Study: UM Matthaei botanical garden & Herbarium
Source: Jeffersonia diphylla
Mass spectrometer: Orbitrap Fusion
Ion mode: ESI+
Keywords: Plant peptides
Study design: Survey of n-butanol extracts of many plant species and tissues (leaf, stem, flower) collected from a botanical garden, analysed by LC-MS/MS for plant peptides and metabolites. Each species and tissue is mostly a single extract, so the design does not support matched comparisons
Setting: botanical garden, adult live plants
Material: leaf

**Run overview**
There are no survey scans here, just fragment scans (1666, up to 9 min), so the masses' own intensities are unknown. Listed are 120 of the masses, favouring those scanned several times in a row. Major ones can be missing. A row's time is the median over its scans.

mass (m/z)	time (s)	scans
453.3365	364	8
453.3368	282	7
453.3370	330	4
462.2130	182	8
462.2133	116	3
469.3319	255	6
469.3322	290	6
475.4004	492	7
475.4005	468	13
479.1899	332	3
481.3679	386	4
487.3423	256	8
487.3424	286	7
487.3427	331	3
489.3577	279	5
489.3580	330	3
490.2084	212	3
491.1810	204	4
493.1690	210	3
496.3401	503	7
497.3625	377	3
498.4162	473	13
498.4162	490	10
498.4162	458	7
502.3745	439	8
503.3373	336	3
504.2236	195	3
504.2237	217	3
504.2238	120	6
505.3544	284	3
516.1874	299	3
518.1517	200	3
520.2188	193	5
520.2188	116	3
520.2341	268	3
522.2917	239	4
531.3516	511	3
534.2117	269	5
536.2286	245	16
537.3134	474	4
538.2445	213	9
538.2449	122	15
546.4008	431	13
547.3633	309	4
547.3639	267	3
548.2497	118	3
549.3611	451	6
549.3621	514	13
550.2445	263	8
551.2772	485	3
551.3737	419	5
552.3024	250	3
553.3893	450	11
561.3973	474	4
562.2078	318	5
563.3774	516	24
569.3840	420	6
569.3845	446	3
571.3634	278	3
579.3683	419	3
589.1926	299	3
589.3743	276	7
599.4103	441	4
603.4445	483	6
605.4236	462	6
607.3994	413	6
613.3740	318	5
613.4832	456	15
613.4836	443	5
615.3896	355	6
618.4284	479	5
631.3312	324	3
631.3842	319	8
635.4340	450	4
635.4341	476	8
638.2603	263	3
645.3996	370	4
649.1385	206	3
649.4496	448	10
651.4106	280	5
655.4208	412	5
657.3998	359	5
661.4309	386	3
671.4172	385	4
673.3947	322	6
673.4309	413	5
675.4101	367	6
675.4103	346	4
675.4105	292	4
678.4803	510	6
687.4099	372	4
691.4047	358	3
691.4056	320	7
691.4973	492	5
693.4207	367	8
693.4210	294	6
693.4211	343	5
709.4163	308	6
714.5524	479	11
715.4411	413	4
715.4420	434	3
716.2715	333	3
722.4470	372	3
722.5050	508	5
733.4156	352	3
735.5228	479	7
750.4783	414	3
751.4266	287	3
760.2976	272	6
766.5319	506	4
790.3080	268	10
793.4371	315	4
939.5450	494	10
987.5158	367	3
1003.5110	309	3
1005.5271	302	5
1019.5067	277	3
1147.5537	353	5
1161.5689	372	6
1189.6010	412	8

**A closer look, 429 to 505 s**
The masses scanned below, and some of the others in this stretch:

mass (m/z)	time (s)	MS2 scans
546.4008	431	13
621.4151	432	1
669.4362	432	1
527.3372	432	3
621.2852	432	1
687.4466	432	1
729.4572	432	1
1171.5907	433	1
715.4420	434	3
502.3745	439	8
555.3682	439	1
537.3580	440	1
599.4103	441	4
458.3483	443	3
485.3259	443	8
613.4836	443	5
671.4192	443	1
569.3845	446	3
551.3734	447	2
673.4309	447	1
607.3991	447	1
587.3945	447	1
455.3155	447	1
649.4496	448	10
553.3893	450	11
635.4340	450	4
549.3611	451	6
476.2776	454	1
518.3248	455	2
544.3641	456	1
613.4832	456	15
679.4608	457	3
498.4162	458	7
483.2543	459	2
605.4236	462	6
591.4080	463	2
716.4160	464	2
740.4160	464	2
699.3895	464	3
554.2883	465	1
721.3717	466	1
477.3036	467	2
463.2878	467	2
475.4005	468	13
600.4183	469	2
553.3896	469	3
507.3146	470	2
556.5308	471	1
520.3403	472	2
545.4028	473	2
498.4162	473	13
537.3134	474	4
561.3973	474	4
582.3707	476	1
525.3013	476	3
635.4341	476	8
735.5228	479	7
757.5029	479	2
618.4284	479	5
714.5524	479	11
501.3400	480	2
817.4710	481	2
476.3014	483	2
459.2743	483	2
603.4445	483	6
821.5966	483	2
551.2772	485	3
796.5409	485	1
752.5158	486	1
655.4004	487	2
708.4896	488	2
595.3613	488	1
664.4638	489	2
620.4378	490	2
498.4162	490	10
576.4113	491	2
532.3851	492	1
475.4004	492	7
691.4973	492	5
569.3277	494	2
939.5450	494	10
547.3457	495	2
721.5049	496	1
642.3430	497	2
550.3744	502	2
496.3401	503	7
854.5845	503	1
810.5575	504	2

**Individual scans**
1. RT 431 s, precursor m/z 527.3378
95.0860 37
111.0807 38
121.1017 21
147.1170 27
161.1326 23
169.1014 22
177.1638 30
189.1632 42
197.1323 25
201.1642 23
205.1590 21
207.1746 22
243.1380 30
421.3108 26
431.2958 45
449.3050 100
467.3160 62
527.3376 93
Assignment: Ion formula C32H47O6+; adduct and structure open. Confidence 0.99.
Fragment ions:
m/z 95.0860 C7H11+
m/z 111.0807 C7H11O+
m/z 169.1014 C13H13+
m/z 177.1638 C13H21+
m/z 197.1323 C15H17+
m/z 207.1746 C14H23O+
m/z 243.1380 C16H19O2+
m/z 421.3108 C29H41O2+
m/z 431.2958 C30H39O2+
m/z 449.3050 C30H41O3+ (C2H6O3 lost)
m/z 467.3160 C30H43O4+ (C2H4O2 lost)
m/z 527.3376 precursor

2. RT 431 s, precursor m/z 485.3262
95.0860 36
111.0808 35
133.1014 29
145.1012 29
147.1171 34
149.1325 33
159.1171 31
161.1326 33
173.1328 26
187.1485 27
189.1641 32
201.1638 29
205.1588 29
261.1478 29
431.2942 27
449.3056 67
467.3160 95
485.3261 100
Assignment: Ion formula C30H45O5+; adduct and structure open. Confidence 1.00.
Fragment ions:
m/z 95.0860 C7H11+
m/z 111.0808 C7H11O+
m/z 145.1012 C11H13+
m/z 261.1478 C16H21O3+
m/z 431.2942 C30H39O2+ (3 H2O lost)
m/z 449.3056 C30H41O3+ (2 H2O lost)
m/z 467.3160 C30H43O4+ (H2O lost)
m/z 485.3261 precursor

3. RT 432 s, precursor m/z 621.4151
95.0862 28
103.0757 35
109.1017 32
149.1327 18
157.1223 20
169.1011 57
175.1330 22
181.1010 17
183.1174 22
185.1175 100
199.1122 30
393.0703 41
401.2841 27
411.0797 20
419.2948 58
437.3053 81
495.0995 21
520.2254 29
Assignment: Best ion formula, uncertain: C39H57O6+. Confidence 0.54.
Fragment ions:
m/z 95.0862 C7H11+
m/z 103.0757 C5H11O2+
m/z 109.1017 C8H13+
m/z 157.1223 C9H17O2+
m/z 169.1011 C13H13+
m/z 175.1330 C9H19O3+
m/z 181.1010 C14H13+
m/z 183.1174 C14H15+
m/z 185.1175 C10H17O3+
m/z 199.1122 C14H15O+
m/z 401.2841 C29H37O+
m/z 419.2948 C29H39O2+
m/z 437.3053 C29H41O3+

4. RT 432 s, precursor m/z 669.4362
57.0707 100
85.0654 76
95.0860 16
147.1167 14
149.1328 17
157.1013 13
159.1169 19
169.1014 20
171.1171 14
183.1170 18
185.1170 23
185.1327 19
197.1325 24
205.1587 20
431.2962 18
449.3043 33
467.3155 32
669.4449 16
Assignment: Best ion formula, uncertain: C40H61O8+. Confidence 0.78.
Fragment ions:
m/z 57.0707 C4H9+
m/z 85.0654 C5H9O+
m/z 95.0860 C7H11+
m/z 157.1013 C12H13+
m/z 169.1014 C13H13+
m/z 171.1171 C13H15+
m/z 183.1170 C14H15+
m/z 185.1170 C10H17O3+
m/z 185.1327 C14H17+
m/z 197.1325 C15H17+
m/z 431.2962 C30H39O2+
m/z 449.3043 C30H41O3+
m/z 467.3155 C30H43O4+

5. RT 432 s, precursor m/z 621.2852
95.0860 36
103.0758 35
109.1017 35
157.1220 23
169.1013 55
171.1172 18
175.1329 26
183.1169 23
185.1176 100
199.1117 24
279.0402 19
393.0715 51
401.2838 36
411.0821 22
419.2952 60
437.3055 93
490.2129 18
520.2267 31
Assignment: Fragments with one fitting formula: 171.1172 C13H15+, 169.1013 C13H13+, 109.1017 C8H13+, 103.0758 C5H11O2+, 95.0860 C7H11+.

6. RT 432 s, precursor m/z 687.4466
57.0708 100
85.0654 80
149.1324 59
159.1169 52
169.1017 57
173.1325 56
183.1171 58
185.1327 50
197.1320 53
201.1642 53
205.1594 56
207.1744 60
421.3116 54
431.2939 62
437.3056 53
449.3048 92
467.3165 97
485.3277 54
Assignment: Best ion formula, uncertain: C40H63O9+. Another ion of the same compound would help confirm this. Confidence 0.73.
Fragment ions:
m/z 57.0708 C4H9+
m/z 85.0654 C5H9O+
m/z 169.1017 C13H13+
m/z 183.1171 C14H15+
m/z 185.1327 C14H17+
m/z 197.1320 C15H17+
m/z 207.1744 C14H23O+
m/z 421.3116 C29H41O2+
m/z 437.3056 C29H41O3+
m/z 449.3048 C30H41O3+
m/z 467.3165 C30H43O4+
m/z 485.3277 C30H45O5+

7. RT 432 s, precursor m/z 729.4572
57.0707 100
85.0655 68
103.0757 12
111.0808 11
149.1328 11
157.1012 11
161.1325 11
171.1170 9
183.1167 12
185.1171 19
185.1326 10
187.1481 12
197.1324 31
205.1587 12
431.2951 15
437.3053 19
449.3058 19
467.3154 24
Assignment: Best ion formula, uncertain: C42H65O10+. Confidence 0.73.
Fragment ions:
m/z 57.0707 C4H9+
m/z 85.0655 C5H9O+
m/z 103.0757 C5H11O2+
m/z 111.0808 C7H11O+
m/z 157.1012 C12H13+
m/z 171.1170 C13H15+
m/z 183.1167 C14H15+
m/z 185.1171 C10H17O3+
m/z 185.1326 C14H17+
m/z 197.1324 C15H17+
m/z 431.2951 C30H39O2+
m/z 437.3053 C29H41O3+
m/z 449.3058 C30H41O3+
m/z 467.3154 C30H43O4+

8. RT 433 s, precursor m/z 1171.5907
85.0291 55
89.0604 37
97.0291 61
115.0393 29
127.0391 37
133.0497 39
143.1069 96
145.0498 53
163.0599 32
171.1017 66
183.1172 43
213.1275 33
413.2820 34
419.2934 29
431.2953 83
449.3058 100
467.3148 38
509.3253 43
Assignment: Fragments with one fitting formula: 143.1069 C8H15O2+, 127.0391 C6H7O3+, 115.0393 C5H7O3+, 97.0291 C5H5O2+, 89.0604 C4H9O2+, 85.0291 C4H5O2+. Often a marker: 89.0604 (polyethylene glycol unit); isomers are possible.

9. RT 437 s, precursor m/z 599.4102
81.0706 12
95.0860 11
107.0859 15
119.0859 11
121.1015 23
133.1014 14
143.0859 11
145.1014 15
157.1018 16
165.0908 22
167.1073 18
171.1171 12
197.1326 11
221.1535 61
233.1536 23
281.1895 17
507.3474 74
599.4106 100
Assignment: Ion formula C40H55O4+; adduct and structure open. Confidence 0.95. Likely class: Prenol lipids.
Fragment ions:
m/z 81.0706 C6H9+
m/z 95.0860 C7H11+
m/z 107.0859 C8H11+
m/z 119.0859 C9H11+
m/z 143.0859 C11H11+
m/z 145.1014 C11H13+
m/z 157.1018 C12H13+
m/z 165.0908 C10H13O2+
m/z 167.1073 C10H15O2+
m/z 171.1171 C13H15+
m/z 197.1326 C15H17+
m/z 221.1535 C14H21O2+
m/z 233.1536 C15H21O2+
m/z 281.1895 C20H25O+
m/z 507.3474 C33H47O4+ (C7H8 lost)
m/z 599.4106 precursor

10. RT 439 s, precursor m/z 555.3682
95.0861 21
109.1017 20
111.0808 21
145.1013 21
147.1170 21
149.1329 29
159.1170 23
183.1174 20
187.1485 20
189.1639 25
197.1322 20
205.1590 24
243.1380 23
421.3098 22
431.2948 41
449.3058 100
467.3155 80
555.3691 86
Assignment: Ion formula C34H51O6+; adduct and structure open. Confidence 0.99.
Fragment ions:
m/z 95.0861 C7H11+
m/z 109.1017 C8H13+
m/z 111.0808 C7H11O+
m/z 145.1013 C11H13+
m/z 183.1174 C14H15+
m/z 197.1322 C15H17+
m/z 243.1380 C16H19O2+
m/z 421.3098 C29H41O2+
m/z 449.3058 C30H41O3+
m/z 467.3155 C30H43O4+ (C4H8O2 lost)
m/z 555.3691 precursor

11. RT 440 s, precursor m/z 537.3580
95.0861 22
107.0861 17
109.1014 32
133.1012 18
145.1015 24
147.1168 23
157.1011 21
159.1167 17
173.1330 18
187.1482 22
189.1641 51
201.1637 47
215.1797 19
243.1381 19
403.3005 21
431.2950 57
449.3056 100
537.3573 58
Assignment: Best ion formula, uncertain: C34H49O5+. Confidence 0.82.
Fragment ions:
m/z 95.0861 C7H11+
m/z 107.0861 C8H11+
m/z 109.1014 C8H13+
m/z 145.1015 C11H13+
m/z 157.1011 C12H13+
m/z 215.1797 C16H23+
m/z 243.1381 C16H19O2+
m/z 403.3005 C29H39O+
m/z 431.2950 C30H39O2+
m/z 449.3056 C30H41O3+ (C4H8O2 lost)
m/z 537.3573 precursor

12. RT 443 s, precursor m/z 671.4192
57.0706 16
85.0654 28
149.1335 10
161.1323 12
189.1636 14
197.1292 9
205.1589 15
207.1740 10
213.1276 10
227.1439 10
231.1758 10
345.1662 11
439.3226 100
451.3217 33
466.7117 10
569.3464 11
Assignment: Fragments with one fitting formula: 85.0654 C5H9O+, 57.0706 C4H9+.

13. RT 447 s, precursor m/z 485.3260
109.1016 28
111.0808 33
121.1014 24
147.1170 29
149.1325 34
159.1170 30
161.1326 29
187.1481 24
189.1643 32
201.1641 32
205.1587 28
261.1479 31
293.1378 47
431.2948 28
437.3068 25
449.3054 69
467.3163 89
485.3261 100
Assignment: Ion formula C30H45O5+; adduct and structure open. Confidence 1.00.
Fragment ions:
m/z 109.1016 C8H13+
m/z 111.0808 C7H11O+
m/z 261.1479 C16H21O3+
m/z 293.1378 C16H21O5+
m/z 431.2948 C30H39O2+ (3 H2O lost)
m/z 437.3068 C29H41O3+ (CH4O2 lost)
m/z 449.3054 C30H41O3+ (2 H2O lost)
m/z 467.3163 C30H43O4+ (H2O lost)
m/z 485.3261 precursor

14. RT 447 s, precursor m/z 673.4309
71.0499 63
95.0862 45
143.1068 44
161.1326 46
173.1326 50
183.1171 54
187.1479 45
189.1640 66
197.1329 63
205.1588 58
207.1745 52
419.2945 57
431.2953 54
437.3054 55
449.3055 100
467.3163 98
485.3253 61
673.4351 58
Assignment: Ion formula C39H61O9+; adduct and structure open. Confidence 0.92.
Fragment ions:
m/z 71.0499 C4H7O+
m/z 95.0862 C7H11+
m/z 143.1068 C8H15O2+
m/z 183.1171 C14H15+
m/z 197.1329 C15H17+
m/z 207.1745 C14H23O+
m/z 419.2945 C29H39O2+
m/z 437.3054 C29H41O3+
m/z 449.3055 C30H41O3+
m/z 467.3163 C30H43O4+
m/z 485.3253 C30H45O5+
m/z 673.4351 precursor

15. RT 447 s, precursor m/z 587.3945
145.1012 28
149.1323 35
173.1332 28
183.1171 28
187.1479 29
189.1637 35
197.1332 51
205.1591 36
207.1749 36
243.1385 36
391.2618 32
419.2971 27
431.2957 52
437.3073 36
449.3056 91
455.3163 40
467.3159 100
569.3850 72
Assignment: Ion formula C35H55O7+; adduct and structure open. Confidence 1.00.
Fragment ions:
m/z 145.1012 C11H13+
m/z 183.1171 C14H15+
m/z 197.1332 C15H17+
m/z 207.1749 C14H23O+
m/z 243.1385 C16H19O2+
m/z 437.3073 C29H41O3+
m/z 455.3163 C29H43O4+
m/z 467.3159 C30H43O4+
m/z 569.3850 C35H53O6+ (H2O lost)

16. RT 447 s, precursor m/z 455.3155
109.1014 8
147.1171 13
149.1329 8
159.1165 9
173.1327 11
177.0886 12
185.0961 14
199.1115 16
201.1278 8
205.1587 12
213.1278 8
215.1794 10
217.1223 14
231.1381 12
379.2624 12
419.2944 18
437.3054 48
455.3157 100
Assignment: Ion formula C29H43O4+; adduct and structure open. Confidence 1.00.
Fragment ions:
m/z 109.1014 C8H13+
m/z 185.0961 C13H13O+
m/z 199.1115 C14H15O+
m/z 201.1278 C14H17O+
m/z 213.1278 C15H17O+
m/z 215.1794 C16H23+
m/z 217.1223 C14H17O2+
m/z 231.1381 C15H19O2+
m/z 379.2624 C26H35O2+ (C3H8O2 lost)
m/z 419.2944 C29H39O2+ (2 H2O lost)
m/z 437.3054 C29H41O3+ (H2O lost)
m/z 455.3157 precursor

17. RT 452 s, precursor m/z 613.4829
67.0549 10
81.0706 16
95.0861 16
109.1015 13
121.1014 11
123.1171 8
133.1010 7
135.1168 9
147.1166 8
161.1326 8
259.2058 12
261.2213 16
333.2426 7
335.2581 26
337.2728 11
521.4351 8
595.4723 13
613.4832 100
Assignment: C39H65O5+; most likely C39H64O5 as [M+H]+. No structure assigned. Confidence 0.98. Likely class: Glycerolipids.
Fragment ions:
m/z 67.0549 C5H7+
m/z 81.0706 C6H9+
m/z 95.0861 C7H11+
m/z 109.1015 C8H13+
m/z 123.1171 C9H15+
m/z 135.1168 C10H15+
m/z 259.2058 C18H27O+
m/z 261.2213 C18H29O+
m/z 333.2426 C21H33O3+
m/z 335.2581 C21H35O3+
m/z 337.2728 C21H37O3+
m/z 521.4351 C36H57O2+ (C3H8O3 lost)
m/z 595.4723 C39H63O4+ (H2O lost)
m/z 613.4832 precursor

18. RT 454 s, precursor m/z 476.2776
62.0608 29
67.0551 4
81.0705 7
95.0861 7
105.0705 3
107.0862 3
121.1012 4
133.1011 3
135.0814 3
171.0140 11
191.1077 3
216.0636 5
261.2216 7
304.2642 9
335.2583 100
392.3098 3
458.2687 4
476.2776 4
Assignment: [M+H]+ of LPE 18:3, C23H42NO7P (rule-based lipid annotation).
Fragment ions:
m/z 62.0608 C2H8NO+
m/z 81.0705 C6H9+
m/z 95.0861 C7H11+
m/z 216.0636 C5H15NO6P+
m/z 261.2216 C18H29O+
m/z 304.2642 C20H34NO+
m/z 335.2583 C21H35O3+
m/z 476.2776 precursor

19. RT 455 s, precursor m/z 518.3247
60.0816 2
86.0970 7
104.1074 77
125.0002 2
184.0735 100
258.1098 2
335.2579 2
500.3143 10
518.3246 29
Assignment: LPC 18:3, C26H48NO7P, [M+H]+; lysophosphatidylcholine by its class-specific fragments. The chain is known only by its carbons and double bonds.
Fragment ions:
m/z 86.0970 C5H12N+
m/z 104.1074 C5H14NO+
m/z 184.0735 C5H15NO4P+
m/z 500.3143 C26H47NO6P+ (H2O lost)
m/z 518.3246 precursor

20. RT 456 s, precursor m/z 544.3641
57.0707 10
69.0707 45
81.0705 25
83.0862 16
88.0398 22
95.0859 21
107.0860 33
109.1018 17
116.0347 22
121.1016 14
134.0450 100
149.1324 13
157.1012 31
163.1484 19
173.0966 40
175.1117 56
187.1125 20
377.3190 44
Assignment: C32H50NO6+; most likely C32H49NO6 as [M+H]+. No structure assigned. Confidence 0.90.
Fragment ions:
m/z 57.0707 C4H9+
m/z 69.0707 C5H9+
m/z 81.0705 C6H9+
m/z 83.0862 C6H11+
m/z 88.0398 C3H6NO2+
m/z 95.0859 C7H11+
m/z 107.0860 C8H11+
m/z 109.1018 C8H13+
m/z 116.0347 C4H6NO3+
m/z 134.0450 C4H8NO4+
m/z 157.1012 C12H13+
m/z 163.1484 C12H19+
m/z 173.0966 C12H13O+
m/z 175.1117 C12H15O+
m/z 187.1125 C13H15O+
m/z 377.3190 C28H41+

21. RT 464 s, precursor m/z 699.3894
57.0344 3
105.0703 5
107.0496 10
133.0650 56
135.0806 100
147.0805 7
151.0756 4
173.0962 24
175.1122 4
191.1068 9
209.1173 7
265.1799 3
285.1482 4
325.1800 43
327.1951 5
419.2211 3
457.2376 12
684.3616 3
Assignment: Tentatively CCCCOCC(O)COc1ccc(C(C)(C)c2ccc(OCC(O)COc3ccc(C(C)(C)c4ccc(OCC5CO5)cc4)cc3)cc2)cc1 or a related isomer (C43H54O8, [M+H]+). Confidence 0.52. Likely class: Benzene and substituted derivatives.
Candidates for C43H54O8 [M+H]+, with the chance of each:
CCCCOCC(O)COc1ccc(C(C)(C)c2ccc(OCC(O)COc3ccc(C(C)(C)c4ccc(OCC5CO5)cc4)cc3)cc2)cc1, p=0.40
CC(C)COCC(O)COc1ccc(C(C)(C)c2ccc(OCC(O)COc3ccc(C(C)(C)c4ccc(OCC5CO5)cc4)cc3)cc2)cc1, p=0.12
none of these, p=0.48
Fragment ions:
m/z 105.0703 C8H9+
m/z 107.0496 C7H7O+
m/z 133.0650 C9H9O+
m/z 135.0806 C9H11O+
m/z 147.0805 C10H11O+
m/z 151.0756 C9H11O2+
m/z 173.0962 C12H13O+
m/z 191.1068 C12H15O2+
m/z 209.1173 C12H17O3+
m/z 325.1800 C21H25O3+
m/z 327.1951 C21H27O3+
m/z 457.2376 C30H33O4+

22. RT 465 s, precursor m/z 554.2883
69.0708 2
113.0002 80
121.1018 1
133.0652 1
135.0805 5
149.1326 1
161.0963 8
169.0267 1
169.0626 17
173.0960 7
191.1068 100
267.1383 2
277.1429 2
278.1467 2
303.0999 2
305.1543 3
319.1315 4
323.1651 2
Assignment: Best ion formula, uncertain: C28H45NO8P+. Confidence 0.54.
Fragment ions:
m/z 113.0002 CH6O4P+
m/z 135.0805 C9H11O+
m/z 161.0963 C11H13O+
m/z 169.0626 C5H14O4P+
m/z 173.0960 C12H13O+
m/z 191.1068 C12H15O2+

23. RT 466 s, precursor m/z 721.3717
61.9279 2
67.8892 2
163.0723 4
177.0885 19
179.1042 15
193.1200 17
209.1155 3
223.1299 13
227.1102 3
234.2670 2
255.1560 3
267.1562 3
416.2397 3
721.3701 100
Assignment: Elutes with scan 21, and the two masses fit one molecule, C43H54O8, as [M+H]+ there and [M+Na]+ here. So this ion is probably C43H54NaO8+.
Fragment ions:
m/z 163.0723 C8H12NaO2+
m/z 177.0885 C9H14NaO2+
m/z 179.1042 C9H16NaO2+
m/z 193.1200 C10H18NaO2+
m/z 209.1155 C10H18NaO3+
m/z 223.1299 C11H20NaO3+
m/z 255.1560 C12H24NaO4+
m/z 267.1562 C13H24NaO4+
m/z 721.3701 precursor

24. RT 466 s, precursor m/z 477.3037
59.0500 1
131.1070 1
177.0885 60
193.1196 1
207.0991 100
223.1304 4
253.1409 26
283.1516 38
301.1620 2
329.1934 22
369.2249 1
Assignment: No confident match or formula.

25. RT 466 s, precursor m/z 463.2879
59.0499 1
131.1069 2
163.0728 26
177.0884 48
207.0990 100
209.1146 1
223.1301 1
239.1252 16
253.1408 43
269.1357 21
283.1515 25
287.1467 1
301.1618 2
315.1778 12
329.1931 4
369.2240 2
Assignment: Best ion formula, uncertain: C19H39N6O7+. Confidence 0.58.
Fragment ions:
m/z 163.0728 C6H7N6+
m/z 177.0884 C7H9N6+
m/z 207.0990 C8H11N6O+
m/z 269.1357 C9H21N2O7+
m/z 283.1515 C10H23N2O7+
m/z 315.1778 C12H23N6O4+
m/z 329.1931 C13H25N6O4+

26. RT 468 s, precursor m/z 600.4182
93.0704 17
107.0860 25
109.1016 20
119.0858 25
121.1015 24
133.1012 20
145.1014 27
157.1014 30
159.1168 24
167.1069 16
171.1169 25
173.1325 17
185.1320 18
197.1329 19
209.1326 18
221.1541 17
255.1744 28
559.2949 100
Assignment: Fragments with one fitting formula: 171.1169 C13H15+, 157.1014 C12H13+, 145.1014 C11H13+, 119.0858 C9H11+, 109.1016 C8H13+, 107.0860 C8H11+, 93.0704 C7H9+.

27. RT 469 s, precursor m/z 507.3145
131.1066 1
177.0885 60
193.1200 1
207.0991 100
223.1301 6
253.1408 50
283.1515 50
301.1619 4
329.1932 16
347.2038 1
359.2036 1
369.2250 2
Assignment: Not annotated.

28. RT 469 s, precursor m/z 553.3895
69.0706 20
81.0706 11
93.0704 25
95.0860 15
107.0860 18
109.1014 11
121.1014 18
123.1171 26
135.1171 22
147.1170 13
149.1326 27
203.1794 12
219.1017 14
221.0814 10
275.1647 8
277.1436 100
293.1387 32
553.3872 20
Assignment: Tentatively CC(C)=CCCC1(C)C(CC=C(C)C)CC2(CC=C(C)C)C(=O)C3=C(OC(C(C)(C)O)C3)C1(C(=O)C(C)C)C2=O or a related isomer (C35H52O5, [M+H]+). Confidence 0.50.
Fragment ions:
m/z 69.0706 C5H9+
m/z 81.0706 C6H9+
m/z 93.0704 C7H9+
m/z 95.0860 C7H11+
m/z 107.0860 C8H11+
m/z 109.1014 C8H13+
m/z 123.1171 C9H15+
m/z 135.1171 C10H15+
m/z 203.1794 C15H23+
m/z 219.1017 C13H15O3+
m/z 221.0814 C12H13O4+
m/z 275.1647 C17H23O3+
m/z 277.1436 C16H21O4+
m/z 293.1387 C16H21O5+
m/z 553.3872 precursor

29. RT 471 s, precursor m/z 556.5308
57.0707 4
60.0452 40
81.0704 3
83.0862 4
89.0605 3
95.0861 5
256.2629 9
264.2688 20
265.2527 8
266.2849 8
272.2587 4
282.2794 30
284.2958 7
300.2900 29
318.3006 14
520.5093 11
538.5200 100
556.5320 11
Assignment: Likely the lipid Cer 34:0;O3 (C34H69NO4, [M+H]+). Confidence 0.74.
Fragment ions:
m/z 57.0707 C4H9+
m/z 60.0452 C2H6NO+
m/z 83.0862 C6H11+
m/z 95.0861 C7H11+
m/z 256.2629 C16H34NO+
m/z 264.2688 C18H34N+
m/z 265.2527 C18H33O+
m/z 266.2849 C18H36N+
m/z 272.2587 C16H34NO2+
m/z 282.2794 C18H36NO+
m/z 284.2958 C18H38NO+
m/z 300.2900 C18H38NO2+
m/z 318.3006 C18H40NO3+
m/z 520.5093 C34H66NO2+ (2 H2O lost)
m/z 538.5200 C34H68NO3+ (H2O lost)
m/z 556.5320 precursor

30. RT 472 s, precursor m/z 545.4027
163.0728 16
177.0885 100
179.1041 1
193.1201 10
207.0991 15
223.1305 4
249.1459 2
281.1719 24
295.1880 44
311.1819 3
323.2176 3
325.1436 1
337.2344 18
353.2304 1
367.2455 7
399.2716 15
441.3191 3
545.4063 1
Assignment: Best ion formula, uncertain: C26H53N6O6+. Confidence 0.54.
Fragment ions:
m/z 163.0728 C6H7N6+
m/z 177.0885 C7H9N6+
m/z 193.1201 C8H13N6+
m/z 207.0991 C8H11N6O+
m/z 337.2344 C15H33N2O6+
m/z 399.2716 C18H35N6O4+
m/z 545.4063 precursor

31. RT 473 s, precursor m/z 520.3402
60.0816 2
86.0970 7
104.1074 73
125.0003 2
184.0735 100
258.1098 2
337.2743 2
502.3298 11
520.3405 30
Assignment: lysophosphatidylcholine; LPC 18:2; C26H50NO7P; [M+H]+.
Fragment ions:
m/z 86.0970 C5H12N+
m/z 104.1074 C5H14NO+
m/z 184.0735 C5H15NO4P+
m/z 502.3298 C26H49NO6P+ (H2O lost)
m/z 520.3405 precursor

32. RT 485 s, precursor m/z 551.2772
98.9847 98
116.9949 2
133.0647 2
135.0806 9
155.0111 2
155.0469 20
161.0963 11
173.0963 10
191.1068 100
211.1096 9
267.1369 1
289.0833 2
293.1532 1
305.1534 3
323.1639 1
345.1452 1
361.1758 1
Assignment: C29H44O8P+; most likely C29H43O8P as [M+H]+. No structure assigned. Confidence 0.91.
Candidates for C29H43O8P [M+H]+, with the chance of each:
CCCCOP(=O)(OCCCC)OCC(O)COc1ccc(C(C)(C)c2ccc(OCC3CO3)cc2)cc1 (in silico), p=0.20
none of these, p=0.80
Fragment ions:
m/z 98.9847 H4O4P+
m/z 135.0806 C9H11O+
m/z 155.0469 C4H12O4P+
m/z 161.0963 C11H13O+
m/z 173.0963 C12H13O+
m/z 191.1068 C12H15O2+
m/z 211.1096 C8H20O4P+

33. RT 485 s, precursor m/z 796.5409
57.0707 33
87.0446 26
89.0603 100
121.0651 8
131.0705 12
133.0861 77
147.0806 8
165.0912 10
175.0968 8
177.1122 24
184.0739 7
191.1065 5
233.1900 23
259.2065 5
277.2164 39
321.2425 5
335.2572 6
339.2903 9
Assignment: C40H78NO14+; most likely C40H74O14 as [M+NH4]+. No structure assigned. Confidence 0.98. Likely class: Benzene and substituted derivatives.
Candidates for C40H74O14 [M+NH4]+, with the chance of each:
Triton X-100.13, CC(C)(C)CC(C)(C)c1ccc(OCCOCCOCCOCCOCCOCCOCCOCCOCCOCCOCCOCCOCCO)cc1, p=0.48
CCCCCCCCc1ccc(OCCOCCOCCOCCOCCOCCOCCOCCOCCOCCOCCOCCOCCO)cc1, p=0.15
none of these, p=0.37
Fragment ions:
m/z 57.0707 C4H9+
m/z 87.0446 C4H7O2+
m/z 89.0603 C4H9O2+
m/z 121.0651 C8H9O+
m/z 131.0705 C6H11O3+
m/z 147.0806 C10H11O+
m/z 165.0912 C10H13O2+
m/z 175.0968 C8H15O4+
m/z 177.1122 C8H17O4+
m/z 191.1065 C12H15O2+
m/z 233.1900 C16H25O+
m/z 259.2065 C18H27O+
m/z 277.2164 C18H29O2+
m/z 321.2425 C20H33O3+
m/z 335.2572 C21H35O3+
m/z 339.2903 C21H39O3+

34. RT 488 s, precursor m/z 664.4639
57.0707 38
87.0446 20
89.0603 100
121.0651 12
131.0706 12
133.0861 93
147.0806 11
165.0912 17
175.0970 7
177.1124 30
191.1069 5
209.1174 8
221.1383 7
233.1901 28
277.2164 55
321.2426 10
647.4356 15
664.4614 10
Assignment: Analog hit: Nonoxynol-9 | CCCCCCCCCc1ccc(OCCOCCOCCOCCOCCOCCOCCOCCOCCO)cc1 | [M+NH4]+ | delta +30.0106 | +CH2O. 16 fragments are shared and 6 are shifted. Ion C34H66NO11+, neutral C34H62O11. The scaffold is a hypothesis.
Fragment ions:
m/z 57.0707 C4H9+
m/z 87.0446 C4H7O2+
m/z 89.0603 C4H9O2+
m/z 121.0651 C8H9O+
m/z 131.0706 C6H11O3+
m/z 147.0806 C10H11O+
m/z 165.0912 C10H13O2+
m/z 175.0970 C8H15O4+
m/z 177.1124 C8H17O4+
m/z 191.1069 C12H15O2+
m/z 209.1174 C12H17O3+
m/z 221.1383 C10H21O5+
m/z 277.2164 C18H29O2+
m/z 321.2426 C20H33O3+
m/z 647.4356 C34H63O11+ (NH3 lost)
m/z 664.4614 precursor

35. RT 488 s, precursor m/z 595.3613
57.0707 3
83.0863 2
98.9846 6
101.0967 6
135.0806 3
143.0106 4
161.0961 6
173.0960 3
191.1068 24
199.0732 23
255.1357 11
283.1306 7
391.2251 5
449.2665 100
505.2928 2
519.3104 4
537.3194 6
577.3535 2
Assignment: Ranked ion formulas (unconfirmed): C29H56O10P+, score 0.76; C34H52NaO7+, score 0.20. Top candidate: [M+H]+ of C29H55O10P. If C29H56O10P+: fragment formulas: 537.3194 C26H50O9P+, 449.2665 C22H42O7P+, 391.2251 C19H36O6P+, 283.1306 C11H24O6P+, 255.1357 C10H24O5P+, 199.0732 C6H16O5P+, 191.1068 C12H15O2+, 161.0961 C11H13O+, 101.0967 C6H13O+, 98.9846 H4O4P+.

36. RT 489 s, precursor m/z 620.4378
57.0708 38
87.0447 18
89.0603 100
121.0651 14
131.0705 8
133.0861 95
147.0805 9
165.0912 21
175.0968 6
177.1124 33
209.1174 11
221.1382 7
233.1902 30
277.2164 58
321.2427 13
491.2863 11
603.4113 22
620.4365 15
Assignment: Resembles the [M+NH4]+ spectrum of Nonoxynol-9 (CCCCCCCCCc1ccc(OCCOCCOCCOCCOCCOCCOCCOCCOCCO)cc1, m/z 634.4525); the precursor differs by -CH2. 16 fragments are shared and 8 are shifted. Ion C32H62NO10+, neutral C32H58O10. Reads as one CH2 fewer (demethylated form or lower homolog). Treat the relationship as a lead only.
Fragment ions:
m/z 57.0708 C4H9+
m/z 87.0447 C4H7O2+
m/z 89.0603 C4H9O2+
m/z 121.0651 C8H9O+
m/z 131.0705 C6H11O3+
m/z 147.0805 C10H11O+
m/z 165.0912 C10H13O2+
m/z 175.0968 C8H15O4+
m/z 177.1124 C8H17O4+
m/z 209.1174 C12H17O3+
m/z 221.1382 C10H21O5+
m/z 233.1902 C16H25O+
m/z 277.2164 C18H29O2+
m/z 321.2427 C20H33O3+
m/z 491.2863 C24H43O10+
m/z 603.4113 C32H59O10+ (NH3 lost)
m/z 620.4365 precursor

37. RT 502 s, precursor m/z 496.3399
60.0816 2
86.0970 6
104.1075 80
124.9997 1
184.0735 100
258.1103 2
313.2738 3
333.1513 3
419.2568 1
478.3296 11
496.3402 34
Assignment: [M+H]+ of LPC 16:0, C24H50NO7P (rule-based lipid annotation). Branching and the place of the chain on the backbone are not determined.
Fragment ions:
m/z 86.0970 C5H12N+
m/z 104.1075 C5H14NO+
m/z 184.0735 C5H15NO4P+
m/z 478.3296 C24H49NO6P+ (H2O lost)
m/z 496.3402 precursor

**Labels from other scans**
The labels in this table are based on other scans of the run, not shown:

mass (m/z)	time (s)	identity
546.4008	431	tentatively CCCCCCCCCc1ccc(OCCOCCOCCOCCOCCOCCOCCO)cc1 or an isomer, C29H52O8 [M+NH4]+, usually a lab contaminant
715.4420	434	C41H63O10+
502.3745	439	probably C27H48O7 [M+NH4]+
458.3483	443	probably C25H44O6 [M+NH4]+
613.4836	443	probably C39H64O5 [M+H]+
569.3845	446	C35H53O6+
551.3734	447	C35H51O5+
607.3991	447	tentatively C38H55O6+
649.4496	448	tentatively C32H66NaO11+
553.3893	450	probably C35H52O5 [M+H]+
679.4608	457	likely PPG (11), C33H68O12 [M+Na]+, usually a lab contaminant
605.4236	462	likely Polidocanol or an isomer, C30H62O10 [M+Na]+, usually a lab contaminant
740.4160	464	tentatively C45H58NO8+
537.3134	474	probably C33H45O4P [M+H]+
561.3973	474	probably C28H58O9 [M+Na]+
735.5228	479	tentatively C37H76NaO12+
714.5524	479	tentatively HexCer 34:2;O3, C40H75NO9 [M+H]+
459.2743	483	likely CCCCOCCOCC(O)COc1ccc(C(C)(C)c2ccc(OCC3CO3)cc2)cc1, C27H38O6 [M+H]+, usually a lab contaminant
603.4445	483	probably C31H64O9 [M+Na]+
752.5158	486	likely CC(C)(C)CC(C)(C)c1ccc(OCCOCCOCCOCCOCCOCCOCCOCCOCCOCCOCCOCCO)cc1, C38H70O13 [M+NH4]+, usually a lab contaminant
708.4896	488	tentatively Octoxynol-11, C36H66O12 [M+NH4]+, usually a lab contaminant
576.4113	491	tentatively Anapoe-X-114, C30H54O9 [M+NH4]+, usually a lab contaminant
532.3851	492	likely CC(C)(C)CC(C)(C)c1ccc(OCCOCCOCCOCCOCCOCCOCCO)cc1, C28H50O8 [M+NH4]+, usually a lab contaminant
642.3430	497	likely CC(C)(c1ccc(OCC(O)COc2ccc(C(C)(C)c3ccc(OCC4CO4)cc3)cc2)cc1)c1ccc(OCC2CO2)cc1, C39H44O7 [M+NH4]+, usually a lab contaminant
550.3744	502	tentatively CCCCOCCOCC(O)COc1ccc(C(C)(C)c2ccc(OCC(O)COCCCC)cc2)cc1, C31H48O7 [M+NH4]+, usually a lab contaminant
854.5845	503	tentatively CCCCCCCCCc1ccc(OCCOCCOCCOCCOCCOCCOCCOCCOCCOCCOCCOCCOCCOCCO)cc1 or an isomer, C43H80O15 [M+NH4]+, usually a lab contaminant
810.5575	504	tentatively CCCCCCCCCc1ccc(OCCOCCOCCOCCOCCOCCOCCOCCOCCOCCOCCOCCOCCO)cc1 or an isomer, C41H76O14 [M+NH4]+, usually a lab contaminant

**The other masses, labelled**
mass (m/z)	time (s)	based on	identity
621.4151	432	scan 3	tentatively C39H57O6+
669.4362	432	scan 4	tentatively C40H61O8+
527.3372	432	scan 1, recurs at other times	C32H47O6+ (perhaps background, or a peak's tail)
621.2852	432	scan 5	unassigned
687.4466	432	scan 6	tentatively C40H63O9+
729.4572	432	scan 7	tentatively C42H65O10+
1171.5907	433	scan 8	unassigned
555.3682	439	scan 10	C34H51O6+
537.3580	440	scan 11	tentatively C34H49O5+
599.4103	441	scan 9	C40H55O4+
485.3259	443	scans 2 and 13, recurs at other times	C30H45O5+ (perhaps background, or a peak's tail)
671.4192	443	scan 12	unassigned
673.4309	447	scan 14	C39H61O9+
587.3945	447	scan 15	C35H55O7+
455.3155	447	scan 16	C29H43O4+
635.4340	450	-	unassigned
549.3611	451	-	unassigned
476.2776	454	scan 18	LPE 18:3, C23H42NO7P [M+H]+
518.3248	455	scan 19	LPC 18:3, C26H48NO7P [M+H]+
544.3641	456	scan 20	probably C32H49NO6 [M+H]+
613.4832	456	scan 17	probably C39H64O5 [M+H]+
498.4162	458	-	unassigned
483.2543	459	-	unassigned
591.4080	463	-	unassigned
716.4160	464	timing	probably [M+NH4]+ of the molecule that gives 699.3895 (C43H54O8)
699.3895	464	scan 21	tentatively CCCCOCC(O)COc1ccc(C(C)(C)c2ccc(OCC(O)COc3ccc(C(C)(C)c4ccc(OCC5CO5)cc4)cc3)cc2)cc1 or an isomer, C43H54O8 [M+H]+
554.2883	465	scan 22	tentatively C28H45NO8P+
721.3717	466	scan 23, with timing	probably [M+Na]+ of the molecule that gives 699.3895 (C43H54O8)
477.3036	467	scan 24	unassigned
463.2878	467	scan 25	tentatively C19H39N6O7+
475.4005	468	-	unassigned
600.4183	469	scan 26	unassigned
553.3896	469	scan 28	tentatively CC(C)=CCCC1(C)C(CC=C(C)C)CC2(CC=C(C)C)C(=O)C3=C(OC(C(C)(C)O)C3)C1(C(=O)C(C)C)C2=O or an isomer, C35H52O5 [M+H]+
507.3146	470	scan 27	unassigned
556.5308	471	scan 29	likely Cer 34:0;O3, C34H69NO4 [M+H]+
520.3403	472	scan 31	LPC 18:2, C26H50NO7P [M+H]+
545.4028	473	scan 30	tentatively C26H53N6O6+
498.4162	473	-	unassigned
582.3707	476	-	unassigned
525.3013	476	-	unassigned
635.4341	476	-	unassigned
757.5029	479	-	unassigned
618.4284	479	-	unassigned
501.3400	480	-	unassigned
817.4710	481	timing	probably [M+K]+ of the molecule that gives 796.5409 (C40H74O14), in a PEG-type series, so probably a contaminant
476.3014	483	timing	probably [M+NH4]+ of the molecule that gives 459.2743 (C27H38O6), usually a lab contaminant
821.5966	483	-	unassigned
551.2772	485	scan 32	probably C29H43O8P [M+H]+
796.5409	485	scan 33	probably C40H74O14 [M+NH4]+, in a PEG-type series, so probably a contaminant
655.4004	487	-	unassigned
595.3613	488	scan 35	unassigned
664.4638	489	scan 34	probably C34H62O11 [M+NH4]+, in a PEG-type series, so probably a contaminant
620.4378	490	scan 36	probably C32H58O10 [M+NH4]+, in a PEG-type series, so probably a contaminant
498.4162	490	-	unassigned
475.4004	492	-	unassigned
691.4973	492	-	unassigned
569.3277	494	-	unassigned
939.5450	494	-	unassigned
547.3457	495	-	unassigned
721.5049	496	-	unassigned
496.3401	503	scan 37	LPC 16:0, C24H50NO7P [M+H]+

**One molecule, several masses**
- At 464 s, 3 masses probably come from one molecule, tentatively CCCCOCC(O)COc1ccc(C(C)(C)c2ccc(OCC(O)COc3ccc(C(C)(C)c4ccc(OCC5CO5)cc4)cc3)cc2)cc1 or an isomer (C43H54O8): 699.3895 [M+H]+, 721.3717 [M+Na]+ and 716.4160 [M+NH4]+.
- At 483 s, 2 masses probably come from one molecule, likely CCCCOCCOCC(O)COc1ccc(C(C)(C)c2ccc(OCC3CO3)cc2)cc1 (C27H38O6), usually a lab contaminant: 459.2743 [M+H]+ and 476.3014 [M+NH4]+.
- At 485 s, 2 masses probably come from one molecule, C40H74O14, in a PEG-type series, so probably a contaminant: 796.5409 [M+NH4]+ and 817.4710 [M+K]+.